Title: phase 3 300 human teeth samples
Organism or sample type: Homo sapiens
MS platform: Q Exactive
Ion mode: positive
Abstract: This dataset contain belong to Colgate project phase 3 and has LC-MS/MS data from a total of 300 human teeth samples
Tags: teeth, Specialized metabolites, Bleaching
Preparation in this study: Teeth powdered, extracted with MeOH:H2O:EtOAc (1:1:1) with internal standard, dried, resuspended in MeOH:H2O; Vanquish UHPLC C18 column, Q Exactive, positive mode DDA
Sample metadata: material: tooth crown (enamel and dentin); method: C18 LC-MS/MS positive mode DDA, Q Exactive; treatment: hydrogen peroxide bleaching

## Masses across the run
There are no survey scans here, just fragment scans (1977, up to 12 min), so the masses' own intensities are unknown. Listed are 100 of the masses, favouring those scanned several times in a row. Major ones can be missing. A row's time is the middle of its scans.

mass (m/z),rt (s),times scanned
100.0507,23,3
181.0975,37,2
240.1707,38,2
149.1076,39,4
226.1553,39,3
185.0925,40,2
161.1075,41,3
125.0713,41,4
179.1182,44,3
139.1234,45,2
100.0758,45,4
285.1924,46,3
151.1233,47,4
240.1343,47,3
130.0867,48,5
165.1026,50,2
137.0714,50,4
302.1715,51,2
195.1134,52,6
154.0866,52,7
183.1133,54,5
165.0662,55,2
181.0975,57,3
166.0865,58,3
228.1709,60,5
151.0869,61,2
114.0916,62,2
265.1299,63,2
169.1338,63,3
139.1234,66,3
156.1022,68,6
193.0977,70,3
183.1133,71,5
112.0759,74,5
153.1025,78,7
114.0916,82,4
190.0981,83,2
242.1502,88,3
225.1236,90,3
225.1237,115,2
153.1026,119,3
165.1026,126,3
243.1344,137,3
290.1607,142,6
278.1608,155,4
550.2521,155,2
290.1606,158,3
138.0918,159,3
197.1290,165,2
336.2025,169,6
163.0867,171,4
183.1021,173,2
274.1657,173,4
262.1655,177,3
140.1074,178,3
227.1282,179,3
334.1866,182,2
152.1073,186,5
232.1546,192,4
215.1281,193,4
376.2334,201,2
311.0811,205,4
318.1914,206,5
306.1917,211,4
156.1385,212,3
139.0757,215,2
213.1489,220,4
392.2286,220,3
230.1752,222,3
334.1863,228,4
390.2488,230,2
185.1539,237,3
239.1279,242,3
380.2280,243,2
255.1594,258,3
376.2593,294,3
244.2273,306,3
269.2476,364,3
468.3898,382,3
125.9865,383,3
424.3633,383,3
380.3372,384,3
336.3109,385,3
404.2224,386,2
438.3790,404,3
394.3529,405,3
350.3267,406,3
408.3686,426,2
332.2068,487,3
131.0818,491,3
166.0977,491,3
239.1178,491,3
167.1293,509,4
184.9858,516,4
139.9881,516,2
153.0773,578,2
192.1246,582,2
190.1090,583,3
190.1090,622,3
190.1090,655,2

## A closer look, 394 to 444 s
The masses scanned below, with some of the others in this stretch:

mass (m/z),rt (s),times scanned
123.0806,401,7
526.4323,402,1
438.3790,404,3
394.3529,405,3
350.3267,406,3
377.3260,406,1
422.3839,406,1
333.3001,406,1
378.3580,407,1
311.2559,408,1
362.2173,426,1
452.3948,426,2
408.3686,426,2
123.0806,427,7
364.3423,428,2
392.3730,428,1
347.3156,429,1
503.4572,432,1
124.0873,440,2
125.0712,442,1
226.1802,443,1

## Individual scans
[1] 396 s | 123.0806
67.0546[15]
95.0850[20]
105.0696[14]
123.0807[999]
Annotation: C8H11O+; most likely C8H10O as [M+H]+. No structure assigned.
Ranked candidates for C8H10O [M+H]+:
  2-Phenylethanol, OCCc1ccccc1: 30%
  octa-1,4,6-trien-3-one, C=CC(=O)C=CC=CC: 4%
  2-cyclopropylpenta-1,4-dien-3-one, C=CC(=O)C(=C)C1CC1: 3%
  something else: 63%
Fragment ions:
  67.0546 C5H7+ loss of C3H4O
  95.0850 C7H11+ loss of CO
  105.0696 C8H9+ loss of H2O
  123.0807 C8H11O+ (precursor)

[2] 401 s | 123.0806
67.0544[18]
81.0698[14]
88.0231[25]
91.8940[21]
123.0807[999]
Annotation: C8H11O+; most likely C8H10O as [M+H]+. No structure assigned.

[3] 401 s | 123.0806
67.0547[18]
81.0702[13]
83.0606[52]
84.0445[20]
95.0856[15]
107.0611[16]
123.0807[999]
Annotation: Best ion formula, uncertain: C8H11O+.

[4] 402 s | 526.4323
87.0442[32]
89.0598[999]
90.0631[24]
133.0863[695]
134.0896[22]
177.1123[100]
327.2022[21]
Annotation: C27H60NO8+; most likely C27H56O8 as [M+NH4]+. No structure assigned. Likely class: Organooxygen compounds.
Ranked candidates for C27H56O8 [M+NH4]+:
  CCCCCCCCCCCCCOCCOCCOCCOCCOCCOCCOCCO: 19%
  CCCCCCCCCCCC(C)OCCOCCOCCOCCOCCOCCOCCO (in silico): 10%
  something else: 71%

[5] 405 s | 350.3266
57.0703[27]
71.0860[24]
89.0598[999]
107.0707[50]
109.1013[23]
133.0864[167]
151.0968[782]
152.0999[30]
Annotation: Tentatively 2-[2-(2-tridecoxyethoxy)ethoxy]ethanol, CCCCCCCCCCCCCOCCOCCOCCO or a related isomer (C19H40O4, [M+NH4]+). Likely class: Organooxygen compounds.
Fragment ions:
  107.0707 C4H11O3+
  151.0968 C6H15O4+

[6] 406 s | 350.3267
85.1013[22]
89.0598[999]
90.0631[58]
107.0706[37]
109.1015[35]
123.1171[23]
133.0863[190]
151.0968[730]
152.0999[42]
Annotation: Tentatively 2-[2-(2-tridecoxyethoxy)ethoxy]ethanol, CCCCCCCCCCCCCOCCOCCOCCO or a related isomer (C19H40O4, [M+NH4]+). Likely class: Organooxygen compounds.
Fragment ions:
  151.0968 C6H15O4+

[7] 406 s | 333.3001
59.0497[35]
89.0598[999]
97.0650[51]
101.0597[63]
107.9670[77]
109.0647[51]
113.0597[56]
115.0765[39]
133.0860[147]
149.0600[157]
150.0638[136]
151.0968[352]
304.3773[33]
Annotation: Comes out with scan 5, and the two masses fit one molecule, C19H40O4, as [M+NH4]+ there and [M+H]+ here. Tentatively 2-[2-(2-tridecoxyethoxy)ethoxy]ethanol, CCCCCCCCCCCCCOCCOCCOCCO or a related isomer (C19H40O4, [M+H]+). Likely class: Organooxygen compounds.
Fragment ions:
  97.0650 C6H9O+
  101.0597 C5H9O2+
  109.0647 C7H9O+
  113.0597 C6H9O2+
  151.0968 C6H15O4+

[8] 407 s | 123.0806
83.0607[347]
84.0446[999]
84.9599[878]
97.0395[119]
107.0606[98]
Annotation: Best ion formula, uncertain: C8H11O+. A better scan would help confirm this. Much of the strong signal is not assigned to this ion.

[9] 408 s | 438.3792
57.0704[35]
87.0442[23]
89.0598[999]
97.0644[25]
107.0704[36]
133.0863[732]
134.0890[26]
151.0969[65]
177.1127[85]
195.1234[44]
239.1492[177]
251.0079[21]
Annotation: C23H52NO6+; most likely C23H48O6 as [M+NH4]+. No structure assigned.
Ranked candidates for C23H48O6 [M+NH4]+:
  2-[2-[2-[2-(2-tridecoxyethoxy)ethoxy]ethoxy]ethoxy]ethanol, CCCCCCCCCCCCCOCCOCCOCCOCCOCCO: 13%
  CCCCCCCCCCCC(C)OCCOCCOCCOCCOCCO (in silico): 8%
  CCCCCCCC(CCCCC)OCCOCCOCCOCCOCCO: 3%
  something else: 76%
Fragment ions:
  151.0969 C6H15O4+
  195.1234 C8H19O5+
  239.1492 C10H23O6+

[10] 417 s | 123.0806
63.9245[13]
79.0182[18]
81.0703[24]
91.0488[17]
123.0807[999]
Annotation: C8H11O+; most likely C8H10O as [M+H]+. No structure assigned.
Ranked candidates for C8H10O [M+H]+:
  3-ethylidene-2-oxabicyclo[2.2.1]hept-5-ene, CC=C1OC2C=CC1C2: 6%
  2-Methylbenzyl alcohol, Cc1ccccc1CO: 4%
  something else: 90%
Fragment ions:
  79.0182 C5H3O+ loss of C3H8
  81.0703 C6H9+ loss of C2H2O
  123.0807 C8H11O+ (precursor)

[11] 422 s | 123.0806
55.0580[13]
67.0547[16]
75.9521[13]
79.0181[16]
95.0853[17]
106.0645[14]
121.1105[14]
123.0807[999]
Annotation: The ion is C8H11O+.

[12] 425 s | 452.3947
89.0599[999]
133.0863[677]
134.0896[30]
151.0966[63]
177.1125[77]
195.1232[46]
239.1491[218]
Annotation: Likely CCCCCCCCCCCCCCOCCOCCOCCOCCOCCO or a close isomer (C24H50O6, [M+NH4]+). Likely class: Organooxygen compounds.
Fragment ions:
  151.0966 C6H15O4+
  195.1232 C8H19O5+
  239.1491 C10H23O6+

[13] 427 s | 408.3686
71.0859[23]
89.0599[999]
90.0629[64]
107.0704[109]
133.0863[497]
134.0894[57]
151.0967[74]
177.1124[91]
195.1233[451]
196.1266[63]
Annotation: Tentatively 2-[2-[2-(2-tetradecoxyethoxy)ethoxy]ethoxy]ethanol, CCCCCCCCCCCCCCOCCOCCOCCOCCO or a related isomer (C22H46O5, [M+NH4]+). Likely class: Organooxygen compounds.
Fragment ions:
  107.0704 C4H11O3+
  151.0967 C6H15O4+
  195.1233 C8H19O5+

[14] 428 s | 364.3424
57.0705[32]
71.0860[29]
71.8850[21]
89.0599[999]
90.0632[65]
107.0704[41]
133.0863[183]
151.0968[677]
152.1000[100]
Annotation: Tentatively 2-[2-(2-tetradecoxyethoxy)ethoxy]ethanol, CCCCCCCCCCCCCCOCCOCCOCCO or a related isomer (C20H42O4, [M+NH4]+). Likely class: Organooxygen compounds.
Fragment ions:
  107.0704 C4H11O3+
  151.0968 C6H15O4+

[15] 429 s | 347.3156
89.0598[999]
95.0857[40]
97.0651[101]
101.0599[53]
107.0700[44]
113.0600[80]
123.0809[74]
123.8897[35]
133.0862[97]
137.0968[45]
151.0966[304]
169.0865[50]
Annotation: Elutes with scan 14, and together they fit one molecule, C20H42O4, as [M+NH4]+ there and [M+H]+ here. Tentatively 2-[2-(2-tetradecoxyethoxy)ethoxy]ethanol, CCCCCCCCCCCCCCOCCOCCOCCO or a related isomer (C20H42O4, [M+H]+).
Fragment ions:
  95.0857 C7H11+
  97.0651 C6H9O+
  101.0599 C5H9O2+
  107.0700 C4H11O3+
  113.0600 C6H9O2+
  123.0809 C8H11O+
  137.0968 C9H13O+
  151.0966 C6H15O4+

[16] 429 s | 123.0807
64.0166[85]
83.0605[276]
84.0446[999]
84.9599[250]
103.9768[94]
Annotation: Best ion formula, uncertain: C8H11O+. A better scan would help confirm this. Much of the strong signal is not assigned to this ion.

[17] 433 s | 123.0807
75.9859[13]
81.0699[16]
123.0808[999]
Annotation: The ion is C8H11O+. A better scan would help confirm this.
Fragment ions:
  81.0699 C6H9+ loss of C2H2O
  123.0808 C8H11O+ (precursor)

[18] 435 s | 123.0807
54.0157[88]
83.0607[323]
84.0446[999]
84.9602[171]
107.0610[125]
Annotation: Best ion formula, uncertain: C8H11O+. A better scan would help confirm this. Much of the strong signal is not assigned to this ion.

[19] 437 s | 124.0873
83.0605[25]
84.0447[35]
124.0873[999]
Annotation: The ion is C6H10N3+. A better scan would help confirm this.

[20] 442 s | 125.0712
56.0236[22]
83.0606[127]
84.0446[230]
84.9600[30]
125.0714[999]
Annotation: The ion is C6H9N2O+.
Fragment ions:
  83.0606 C4H7N2+ loss of C2H2O
  84.0446 C4H6NO+ loss of C2H3N
  125.0714 C6H9N2O+ (precursor)

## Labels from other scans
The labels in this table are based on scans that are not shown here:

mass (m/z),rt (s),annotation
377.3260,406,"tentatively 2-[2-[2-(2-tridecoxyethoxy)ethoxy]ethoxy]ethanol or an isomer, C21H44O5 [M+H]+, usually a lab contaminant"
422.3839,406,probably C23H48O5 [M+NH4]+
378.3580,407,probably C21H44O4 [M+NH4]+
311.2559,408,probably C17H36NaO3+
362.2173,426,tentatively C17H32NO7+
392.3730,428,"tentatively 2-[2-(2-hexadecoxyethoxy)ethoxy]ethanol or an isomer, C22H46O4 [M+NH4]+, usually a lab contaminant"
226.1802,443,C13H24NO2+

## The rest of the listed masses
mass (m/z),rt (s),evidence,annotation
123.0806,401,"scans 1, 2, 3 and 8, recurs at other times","probably C8H10O [M+H]+ (perhaps background, or a peak's tail)"
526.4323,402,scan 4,probably C27H56O8 [M+NH4]+
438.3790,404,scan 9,probably C23H48O6 [M+NH4]+
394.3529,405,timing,"probably [M+NH4]+ of the molecule that gives 377.3260 (C21H44O5), usually a lab contaminant"
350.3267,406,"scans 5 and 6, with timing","probably [M+NH4]+ of the molecule that gives 333.3001 (tentatively 2-[2-(2-tridecoxyethoxy)ethoxy]ethanol or an isomer), usually a lab contaminant"
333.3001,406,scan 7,"tentatively 2-[2-(2-tridecoxyethoxy)ethoxy]ethanol or an isomer, C19H40O4 [M+H]+, usually a lab contaminant"
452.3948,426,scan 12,"likely CCCCCCCCCCCCCCOCCOCCOCCOCCOCCO or an isomer, C24H50O6 [M+NH4]+, usually a lab contaminant"
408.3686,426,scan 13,"tentatively 2-[2-[2-(2-tetradecoxyethoxy)ethoxy]ethoxy]ethanol or an isomer, C22H46O5 [M+NH4]+, usually a lab contaminant"
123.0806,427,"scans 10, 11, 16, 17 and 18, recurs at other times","probably C8H10O [M+H]+ (perhaps background, or a peak's tail)"
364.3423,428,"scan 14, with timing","probably [M+NH4]+ of the molecule that gives 347.3156 (tentatively 2-[2-(2-tetradecoxyethoxy)ethoxy]ethanol or an isomer), usually a lab contaminant"
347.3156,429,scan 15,"tentatively 2-[2-(2-tetradecoxyethoxy)ethoxy]ethanol or an isomer, C20H42O4 [M+H]+, usually a lab contaminant"
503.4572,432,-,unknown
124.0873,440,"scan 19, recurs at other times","probably C6H10N3+ (perhaps background, or a peak's tail)"
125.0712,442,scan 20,C6H9N2O+

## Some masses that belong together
- At 406 s, 2 masses probably come from one molecule, tentatively 2-[2-[2-(2-tridecoxyethoxy)ethoxy]ethoxy]ethanol or an isomer (C21H44O5), usually a lab contaminant: 377.3260 [M+H]+ and 394.3529 [M+NH4]+.
- At 406 s, 2 masses probably come from one molecule, tentatively 2-[2-(2-tridecoxyethoxy)ethoxy]ethanol or an isomer (C19H40O4), usually a lab contaminant: 333.3001 [M+H]+ and 350.3267 [M+NH4]+.
- At 429 s, 2 masses probably come from one molecule, tentatively 2-[2-(2-tetradecoxyethoxy)ethoxy]ethanol or an isomer (C20H42O4), usually a lab contaminant: 347.3156 [M+H]+ and 364.3423 [M+NH4]+.